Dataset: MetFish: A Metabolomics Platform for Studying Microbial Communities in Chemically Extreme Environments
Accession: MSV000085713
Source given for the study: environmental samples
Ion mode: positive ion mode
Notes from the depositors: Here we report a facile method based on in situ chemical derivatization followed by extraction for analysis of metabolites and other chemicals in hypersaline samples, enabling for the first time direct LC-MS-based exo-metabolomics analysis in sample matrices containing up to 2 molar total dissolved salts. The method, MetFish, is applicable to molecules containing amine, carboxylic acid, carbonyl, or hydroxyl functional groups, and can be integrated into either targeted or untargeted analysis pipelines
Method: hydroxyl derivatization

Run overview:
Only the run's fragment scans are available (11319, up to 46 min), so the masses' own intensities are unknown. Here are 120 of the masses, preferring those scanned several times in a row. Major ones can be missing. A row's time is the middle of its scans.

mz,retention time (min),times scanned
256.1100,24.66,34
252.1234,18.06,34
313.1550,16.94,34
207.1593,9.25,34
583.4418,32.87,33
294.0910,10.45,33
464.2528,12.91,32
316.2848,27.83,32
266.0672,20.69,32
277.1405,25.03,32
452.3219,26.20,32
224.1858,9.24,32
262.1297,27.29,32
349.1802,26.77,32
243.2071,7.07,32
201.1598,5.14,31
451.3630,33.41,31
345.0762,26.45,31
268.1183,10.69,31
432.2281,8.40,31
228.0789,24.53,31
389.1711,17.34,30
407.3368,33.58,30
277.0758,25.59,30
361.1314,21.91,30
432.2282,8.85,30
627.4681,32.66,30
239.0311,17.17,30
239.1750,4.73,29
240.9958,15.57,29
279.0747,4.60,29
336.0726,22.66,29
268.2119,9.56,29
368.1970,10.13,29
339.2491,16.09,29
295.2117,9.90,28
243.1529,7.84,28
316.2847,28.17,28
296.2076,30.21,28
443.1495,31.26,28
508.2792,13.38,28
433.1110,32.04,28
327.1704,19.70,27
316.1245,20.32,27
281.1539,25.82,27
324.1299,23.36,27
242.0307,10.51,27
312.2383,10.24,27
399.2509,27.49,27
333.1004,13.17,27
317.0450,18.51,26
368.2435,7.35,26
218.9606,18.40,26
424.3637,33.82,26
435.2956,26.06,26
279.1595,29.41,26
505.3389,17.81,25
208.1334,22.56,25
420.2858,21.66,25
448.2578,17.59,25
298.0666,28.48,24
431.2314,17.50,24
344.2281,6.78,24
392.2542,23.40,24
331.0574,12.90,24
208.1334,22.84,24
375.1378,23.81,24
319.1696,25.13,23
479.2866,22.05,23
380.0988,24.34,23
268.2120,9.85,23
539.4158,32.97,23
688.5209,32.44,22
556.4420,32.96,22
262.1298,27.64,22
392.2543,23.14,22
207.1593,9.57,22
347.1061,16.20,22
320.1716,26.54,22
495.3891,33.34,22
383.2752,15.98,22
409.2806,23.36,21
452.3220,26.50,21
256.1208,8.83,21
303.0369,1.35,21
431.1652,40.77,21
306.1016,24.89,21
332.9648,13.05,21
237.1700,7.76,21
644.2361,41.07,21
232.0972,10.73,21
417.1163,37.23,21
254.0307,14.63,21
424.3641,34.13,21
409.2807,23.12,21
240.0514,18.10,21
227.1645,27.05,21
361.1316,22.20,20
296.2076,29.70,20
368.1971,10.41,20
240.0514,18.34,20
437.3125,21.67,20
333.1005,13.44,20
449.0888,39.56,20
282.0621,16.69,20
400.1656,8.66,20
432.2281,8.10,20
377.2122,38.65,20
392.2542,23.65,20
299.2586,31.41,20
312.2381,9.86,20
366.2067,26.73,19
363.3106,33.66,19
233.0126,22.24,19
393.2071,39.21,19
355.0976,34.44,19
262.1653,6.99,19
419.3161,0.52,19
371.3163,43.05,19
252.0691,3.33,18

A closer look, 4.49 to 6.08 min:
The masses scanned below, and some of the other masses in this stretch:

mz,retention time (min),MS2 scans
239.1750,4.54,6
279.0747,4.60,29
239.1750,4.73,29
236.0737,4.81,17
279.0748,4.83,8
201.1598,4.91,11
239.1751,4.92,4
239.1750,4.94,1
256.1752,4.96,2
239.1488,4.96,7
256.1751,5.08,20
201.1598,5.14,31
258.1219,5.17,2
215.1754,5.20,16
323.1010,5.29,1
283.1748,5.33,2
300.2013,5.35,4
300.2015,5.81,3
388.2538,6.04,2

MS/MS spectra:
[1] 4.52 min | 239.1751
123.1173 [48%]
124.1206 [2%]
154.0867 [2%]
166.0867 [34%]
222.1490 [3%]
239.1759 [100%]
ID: Tentatively 1-(2,2,6,6-tetramethylpiperidin-4-yl)pyrrolidine-2,5-dione, CC1(C)CC(N2C(=O)CCC2=O)CC(C)(C)N1 (C13H22N2O2, [M+H]+).
Assigned peaks:
  123.1173: C9H15+ (C4H8N2O2 lost)
  154.0867: C8H12NO2+ (C5H11N lost)
  166.0867: C9H12NO2+ (C4H11N lost)
  239.1759: precursor
Candidates for C13H22N2O2 [M+H]+, with the chance of each:
  1-(2,2,6,6-tetramethylpiperidin-4-yl)pyrrolidine-2,5-dione, CC1(C)CC(N2C(=O)CCC2=O)CC(C)(C)N1, p=0.54
  none of these, p=0.46

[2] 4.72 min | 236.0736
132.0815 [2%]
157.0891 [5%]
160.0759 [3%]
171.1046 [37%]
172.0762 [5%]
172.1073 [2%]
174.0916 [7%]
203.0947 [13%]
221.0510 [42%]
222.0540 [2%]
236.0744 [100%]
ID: Tentatively 5-(dimethylamino)naphthalene-1-sulfinic acid, CN(C)c1cccc2c(S(=O)O)cccc12 (C12H13NO2S, [M+H]+). Class: Naphthalenes.
Assigned peaks:
  132.0815: C9H10N+ (C3H4O2S lost)
  157.0891: C11H11N+•
  160.0759: C10H10NO+ (C2H4OS lost)
  171.1046: C12H13N+•
  172.0762: C11H10NO+ (CH4OS lost)
  174.0916: C11H12NO+ (CH2OS lost)
  203.0947: C12H13NO2+•
  221.0510: C11H11NO2S+•
  236.0744: precursor
Candidates for C12H13NO2S [M+H]+, with the chance of each:
  5-(dimethylamino)naphthalene-1-sulfinic acid, CN(C)c1cccc2c(S(=O)O)cccc12, p=0.54
  none of these, p=0.46

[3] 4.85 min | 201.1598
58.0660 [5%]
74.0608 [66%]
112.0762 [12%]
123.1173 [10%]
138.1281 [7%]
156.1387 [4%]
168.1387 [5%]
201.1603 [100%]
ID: Likely N-(1-hydroxy-2,2,6,6-tetramethylpiperidin-4-yl)formamide, CC1(C)CC(NC=O)CC(C)(C)N1O (C10H20N2O2, [M+H]+).
Assigned peaks:
  58.0660: C3H8N+ (C7H13NO2 lost)
  74.0608: C3H8NO+ (C7H13NO lost)
  112.0762: C6H10NO+ (C4H11NO lost)
  123.1173: C9H15+ (CH6N2O2 lost)
  138.1281: C9H16N+ (CH5NO2 lost)
  156.1387: C9H18NO+ (CH3NO lost)
  201.1603: precursor
Candidates for C10H20N2O2 [M+H]+, with the chance of each:
  N-(1-hydroxy-2,2,6,6-tetramethylpiperidin-4-yl)formamide, CC1(C)CC(NC=O)CC(C)(C)N1O, p=0.75
  none of these, p=0.25

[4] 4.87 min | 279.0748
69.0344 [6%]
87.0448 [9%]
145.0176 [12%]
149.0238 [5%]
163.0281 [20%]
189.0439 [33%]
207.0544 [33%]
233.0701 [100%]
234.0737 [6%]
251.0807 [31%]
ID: Likely metal adduct ion.

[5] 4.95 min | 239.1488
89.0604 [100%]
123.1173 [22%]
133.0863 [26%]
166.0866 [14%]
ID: The ion is C10H23O6+.
Assigned peaks:
  89.0604: C4H9O2+ (C6H14O4 lost)
  123.1173: C9H15+
  133.0863: C6H13O3+ (C4H10O3 lost)

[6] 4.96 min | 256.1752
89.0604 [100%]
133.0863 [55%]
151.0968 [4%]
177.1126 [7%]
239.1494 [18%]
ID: pentaethylene glycol, OCCOCCOCCOCCOCCO; C10H22O6, [M+NH4]+. No standard was run. Class: Organooxygen compounds.
Assigned peaks:
  89.0604: C4H9O2+ (piece *CCOCCO)
  133.0863: C6H13O3+ (piece *CCOCCOCCO)
  151.0968: C6H15O4+ (piece *OCCOCCOCCO)
  177.1126: C8H17O4+ (piece *CCOCCOCCOCCO)
  239.1494: C10H23O6+ (NH3 lost)
Candidates for C10H22O6 [M+NH4]+, with the chance of each:
  pentaethylene glycol, OCCOCCOCCOCCOCCO, p=0.91
  none of these, p=0.09

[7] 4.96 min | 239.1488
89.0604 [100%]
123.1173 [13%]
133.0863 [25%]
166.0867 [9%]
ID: The ion is C10H23O6+. Class: Organooxygen compounds.
Assigned peaks:
  89.0604: C4H9O2+ (C6H14O4 lost)
  123.1173: C9H15+
  133.0863: C6H13O3+ (C4H10O3 lost)

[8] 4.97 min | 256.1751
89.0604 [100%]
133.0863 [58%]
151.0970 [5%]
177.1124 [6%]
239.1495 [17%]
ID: pentaethylene glycol, OCCOCCOCCOCCOCCO; C10H22O6, [M+NH4]+. No standard was run. Class: Organooxygen compounds.
Assigned peaks:
  89.0604: C4H9O2+ (piece *CCOCCO)
  133.0863: C6H13O3+ (piece *CCOCCOCCO)
  151.0970: C6H15O4+ (piece *OCCOCCOCCO)
  177.1124: C8H17O4+ (piece *CCOCCOCCOCCO)
  239.1495: C10H23O6+ (NH3 lost)
Candidates for C10H22O6 [M+NH4]+, with the chance of each:
  pentaethylene glycol, OCCOCCOCCOCCOCCO, p=0.91
  none of these, p=0.09

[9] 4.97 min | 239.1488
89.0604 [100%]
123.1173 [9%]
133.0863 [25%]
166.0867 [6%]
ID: The ion is C10H23O6+. Class: Organooxygen compounds.
Assigned peaks:
  89.0604: C4H9O2+ (C6H14O4 lost)
  123.1173: C9H15+
  133.0863: C6H13O3+ (C4H10O3 lost)

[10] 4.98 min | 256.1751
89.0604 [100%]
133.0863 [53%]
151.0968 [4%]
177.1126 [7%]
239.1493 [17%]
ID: pentaethylene glycol, OCCOCCOCCOCCOCCO; C10H22O6, [M+NH4]+. No standard was run. Class: Organooxygen compounds.
Assigned peaks:
  89.0604: C4H9O2+ (piece *CCOCCO)
  133.0863: C6H13O3+ (piece *CCOCCOCCO)
  151.0968: C6H15O4+ (piece *OCCOCCOCCO)
  177.1126: C8H17O4+ (piece *CCOCCOCCOCCO)
  239.1493: C10H23O6+ (NH3 lost)
Candidates for C10H22O6 [M+NH4]+, with the chance of each:
  pentaethylene glycol, OCCOCCOCCOCCOCCO, p=0.91
  none of these, p=0.09

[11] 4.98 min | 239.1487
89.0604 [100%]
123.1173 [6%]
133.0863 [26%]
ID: The ion is C10H23O6+. Class: Organooxygen compounds.
Assigned peaks:
  89.0604: C4H9O2+ (C6H14O4 lost)
  123.1173: C9H15+
  133.0863: C6H13O3+ (C4H10O3 lost)

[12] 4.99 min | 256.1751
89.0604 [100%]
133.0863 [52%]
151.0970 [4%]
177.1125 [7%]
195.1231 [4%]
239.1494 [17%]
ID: pentaethylene glycol, OCCOCCOCCOCCOCCO; C10H22O6, [M+NH4]+. No standard was run. Class: Organooxygen compounds.
Assigned peaks:
  89.0604: C4H9O2+ (piece *CCOCCO)
  133.0863: C6H13O3+ (piece *CCOCCOCCO)
  151.0970: C6H15O4+ (piece *OCCOCCOCCO)
  177.1125: C8H17O4+ (piece *CCOCCOCCOCCO)
  195.1231: C8H19O5+ (piece *OCCOCCOCCOCCO)
  239.1494: C10H23O6+ (NH3 lost)
Candidates for C10H22O6 [M+NH4]+, with the chance of each:
  pentaethylene glycol, OCCOCCOCCOCCOCCO, p=0.91
  none of these, p=0.09

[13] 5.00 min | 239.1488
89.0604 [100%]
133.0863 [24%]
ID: The ion is C10H23O6+. Class: Organooxygen compounds.
Assigned peaks:
  89.0604: C4H9O2+ (C6H14O4 lost)
  133.0863: C6H13O3+ (C4H10O3 lost)

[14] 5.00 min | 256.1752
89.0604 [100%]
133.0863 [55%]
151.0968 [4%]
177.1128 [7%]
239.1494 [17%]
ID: pentaethylene glycol, OCCOCCOCCOCCOCCO; C10H22O6, [M+NH4]+. No standard was run. Class: Organooxygen compounds.
Assigned peaks:
  89.0604: C4H9O2+ (piece *CCOCCO)
  133.0863: C6H13O3+ (piece *CCOCCOCCO)
  151.0968: C6H15O4+ (piece *OCCOCCOCCO)
  177.1128: C8H17O4+ (piece *CCOCCOCCOCCO)
  239.1494: C10H23O6+ (NH3 lost)
Candidates for C10H22O6 [M+NH4]+, with the chance of each:
  pentaethylene glycol, OCCOCCOCCOCCOCCO, p=0.91
  none of these, p=0.09

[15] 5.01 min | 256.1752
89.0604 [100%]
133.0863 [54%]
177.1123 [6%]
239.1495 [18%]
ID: pentaethylene glycol, OCCOCCOCCOCCOCCO; C10H22O6, [M+NH4]+. No standard was run.
Assigned peaks:
  89.0604: C4H9O2+ (piece *CCOCCO)
  133.0863: C6H13O3+ (piece *CCOCCOCCO)
  177.1123: C8H17O4+ (piece *CCOCCOCCOCCO)
  239.1495: C10H23O6+ (NH3 lost)
Candidates for C10H22O6 [M+NH4]+, with the chance of each:
  pentaethylene glycol, OCCOCCOCCOCCOCCO, p=0.91
  none of these, p=0.09

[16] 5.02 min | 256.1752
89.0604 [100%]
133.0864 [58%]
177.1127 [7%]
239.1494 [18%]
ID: pentaethylene glycol, OCCOCCOCCOCCOCCO; C10H22O6, [M+NH4]+. No standard was run. Class: Organooxygen compounds.
Assigned peaks:
  89.0604: C4H9O2+ (piece *CCOCCO)
  133.0864: C6H13O3+ (piece *CCOCCOCCO)
  177.1127: C8H17O4+ (piece *CCOCCOCCOCCO)
  239.1494: C10H23O6+ (NH3 lost)
Candidates for C10H22O6 [M+NH4]+, with the chance of each:
  pentaethylene glycol, OCCOCCOCCOCCOCCO, p=0.91
  none of these, p=0.09

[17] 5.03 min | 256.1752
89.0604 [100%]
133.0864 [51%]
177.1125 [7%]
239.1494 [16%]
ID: pentaethylene glycol, OCCOCCOCCOCCOCCO; C10H22O6, [M+NH4]+. No standard was run. Class: Organooxygen compounds.
Assigned peaks:
  89.0604: C4H9O2+ (piece *CCOCCO)
  133.0864: C6H13O3+ (piece *CCOCCOCCO)
  177.1125: C8H17O4+ (piece *CCOCCOCCOCCO)
  239.1494: C10H23O6+ (NH3 lost)
Candidates for C10H22O6 [M+NH4]+, with the chance of each:
  pentaethylene glycol, OCCOCCOCCOCCOCCO, p=0.91
  none of these, p=0.09

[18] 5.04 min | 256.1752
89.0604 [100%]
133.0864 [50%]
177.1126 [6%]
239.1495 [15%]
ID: pentaethylene glycol, OCCOCCOCCOCCOCCO; C10H22O6, [M+NH4]+. No standard was run. Class: Organooxygen compounds.
Assigned peaks:
  89.0604: C4H9O2+ (piece *CCOCCO)
  133.0864: C6H13O3+ (piece *CCOCCOCCO)
  177.1126: C8H17O4+ (piece *CCOCCOCCOCCO)
  239.1495: C10H23O6+ (NH3 lost)
Candidates for C10H22O6 [M+NH4]+, with the chance of each:
  pentaethylene glycol, OCCOCCOCCOCCOCCO, p=0.91
  none of these, p=0.09

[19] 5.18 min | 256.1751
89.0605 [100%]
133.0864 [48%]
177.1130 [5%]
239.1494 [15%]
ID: pentaethylene glycol, OCCOCCOCCOCCOCCO; C10H22O6, [M+NH4]+. No standard was run. Class: Organooxygen compounds.
Assigned peaks:
  89.0605: C4H9O2+ (piece *CCOCCO)
  133.0864: C6H13O3+ (piece *CCOCCOCCO)
  177.1130: C8H17O4+ (piece *CCOCCOCCOCCO)
  239.1494: C10H23O6+ (NH3 lost)
Candidates for C10H22O6 [M+NH4]+, with the chance of each:
  pentaethylene glycol, OCCOCCOCCOCCOCCO, p=0.91
  none of these, p=0.09

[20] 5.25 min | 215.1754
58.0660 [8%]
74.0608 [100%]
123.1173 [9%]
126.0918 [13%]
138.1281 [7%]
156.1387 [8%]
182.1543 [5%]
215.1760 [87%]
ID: The ion is C11H23N2O2+. Class: Piperidines.
Assigned peaks:
  58.0660: C3H8N+ (C8H15NO2 lost)
  74.0608: C3H8NO+ (C8H15NO lost)
  123.1173: C9H15+ (C2H8N2O2 lost)
  126.0918: C7H12NO+ (C4H11NO lost)
  138.1281: C9H16N+ (C2H7NO2 lost)
  156.1387: C9H18NO+ (C2H5NO lost)
  215.1760: precursor

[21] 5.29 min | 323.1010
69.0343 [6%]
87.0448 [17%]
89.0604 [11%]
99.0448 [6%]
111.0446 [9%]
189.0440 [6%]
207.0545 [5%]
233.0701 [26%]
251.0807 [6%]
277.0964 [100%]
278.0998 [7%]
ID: Likely metal adduct ion.

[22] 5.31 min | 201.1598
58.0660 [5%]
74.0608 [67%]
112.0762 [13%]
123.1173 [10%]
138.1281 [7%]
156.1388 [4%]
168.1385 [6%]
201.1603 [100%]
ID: Likely N-(1-hydroxy-2,2,6,6-tetramethylpiperidin-4-yl)formamide, CC1(C)CC(NC=O)CC(C)(C)N1O (C10H20N2O2, [M+H]+).
Assigned peaks:
  58.0660: C3H8N+ (C7H13NO2 lost)
  74.0608: C3H8NO+ (C7H13NO lost)
  112.0762: C6H10NO+ (C4H11NO lost)
  123.1173: C9H15+ (CH6N2O2 lost)
  138.1281: C9H16N+ (CH5NO2 lost)
  156.1388: C9H18NO+ (CH3NO lost)
  201.1603: precursor
Candidates for C10H20N2O2 [M+H]+, with the chance of each:
  N-(1-hydroxy-2,2,6,6-tetramethylpiperidin-4-yl)formamide, CC1(C)CC(NC=O)CC(C)(C)N1O, p=0.75
  none of these, p=0.25

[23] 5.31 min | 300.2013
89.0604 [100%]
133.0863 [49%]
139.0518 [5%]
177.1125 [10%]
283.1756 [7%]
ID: C12H26O7, [M+NH4]+: Hexaethylene glycol or an isomer (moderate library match). OCCOCCOCCOCCOCCOCCO. Compound class: Organic oxygen compounds / Organooxygen compounds.
Assigned peaks:
  89.0604: C4H9O2+
  133.0863: C6H13O3+

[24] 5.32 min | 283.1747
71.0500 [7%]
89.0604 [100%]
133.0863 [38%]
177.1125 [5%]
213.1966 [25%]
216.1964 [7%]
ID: [M+H]+ of C12H26O7. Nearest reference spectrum Hexaethylene glycol, OCCOCCOCCOCCOCCOCCO; the fit is partial, so an isomer is as likely.
Assigned peaks:
  89.0604: C4H9O2+ (C8H18O5 lost)
  133.0863: C6H13O3+ (C6H14O4 lost)
  177.1125: C8H17O4+ (C4H10O3 lost)

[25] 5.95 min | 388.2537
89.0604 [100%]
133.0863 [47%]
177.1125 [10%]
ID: Octaethylene glycol, OCCOCCOCCOCCOCCOCCOCCOCCO; C16H34O9, [M+NH4]+. No standard was run. Class: Organooxygen compounds.
Assigned peaks:
  89.0604: C4H9O2+ (piece *CCOCCO)
  133.0863: C6H13O3+ (piece *CCOCCOCCO)
  177.1125: C8H17O4+ (piece *CCOCCOCCOCCO)
Candidates for C16H34O9 [M+NH4]+, with the chance of each:
  Octaethylene glycol, OCCOCCOCCOCCOCCOCCOCCOCCO, p=0.91
  none of these, p=0.09

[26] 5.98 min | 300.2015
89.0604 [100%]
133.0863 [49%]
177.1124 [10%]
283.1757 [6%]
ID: Tentative: Hexaethylene glycol (C12H26O7, [M+NH4]+), C(COCCOCCOCCO)OCCOCCO, or a close isomer. Belongs to Organooxygen compounds.
Assigned peaks:
  89.0604: C4H9O2+
  133.0863: C6H13O3+

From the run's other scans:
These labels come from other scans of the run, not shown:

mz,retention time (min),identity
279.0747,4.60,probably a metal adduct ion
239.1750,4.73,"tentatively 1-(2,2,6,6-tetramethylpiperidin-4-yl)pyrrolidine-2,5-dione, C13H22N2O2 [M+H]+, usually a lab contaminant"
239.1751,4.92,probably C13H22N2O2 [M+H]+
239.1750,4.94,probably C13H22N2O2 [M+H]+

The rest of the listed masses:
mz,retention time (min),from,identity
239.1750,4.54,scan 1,"tentatively 1-(2,2,6,6-tetramethylpiperidin-4-yl)pyrrolidine-2,5-dione, C13H22N2O2 [M+H]+, usually a lab contaminant"
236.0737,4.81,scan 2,"tentatively 5-(dimethylamino)naphthalene-1-sulfinic acid, C12H13NO2S [M+H]+"
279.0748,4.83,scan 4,probably a metal adduct ion
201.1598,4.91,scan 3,"likely N-(1-hydroxy-2,2,6,6-tetramethylpiperidin-4-yl)formamide, C10H20N2O2 [M+H]+, usually a lab contaminant"
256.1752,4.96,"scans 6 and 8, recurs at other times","pentaethylene glycol, C10H22O6 [M+NH4]+, usually a lab contaminant (perhaps background, or a peak's tail)"
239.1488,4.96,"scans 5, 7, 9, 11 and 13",C10H23O6+
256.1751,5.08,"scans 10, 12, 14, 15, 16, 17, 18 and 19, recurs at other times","pentaethylene glycol, C10H22O6 [M+NH4]+, usually a lab contaminant (perhaps background, or a peak's tail)"
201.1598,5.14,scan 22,"likely N-(1-hydroxy-2,2,6,6-tetramethylpiperidin-4-yl)formamide, C10H20N2O2 [M+H]+, usually a lab contaminant"
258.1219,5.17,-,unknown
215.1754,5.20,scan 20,C11H23N2O2+
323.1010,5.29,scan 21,probably a metal adduct ion
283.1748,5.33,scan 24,"tentatively Hexaethylene glycol or an isomer, C12H26O7 [M+H]+, usually a lab contaminant"
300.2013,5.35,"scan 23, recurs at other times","tentatively Hexaethylene glycol or an isomer, C12H26O7 [M+NH4]+, usually a lab contaminant (perhaps background, or a peak's tail)"
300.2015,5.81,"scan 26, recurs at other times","tentatively Hexaethylene glycol or an isomer, C12H26O7 [M+NH4]+, usually a lab contaminant (perhaps background, or a peak's tail)"
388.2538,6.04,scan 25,"Octaethylene glycol, C16H34O9 [M+NH4]+, usually a lab contaminant"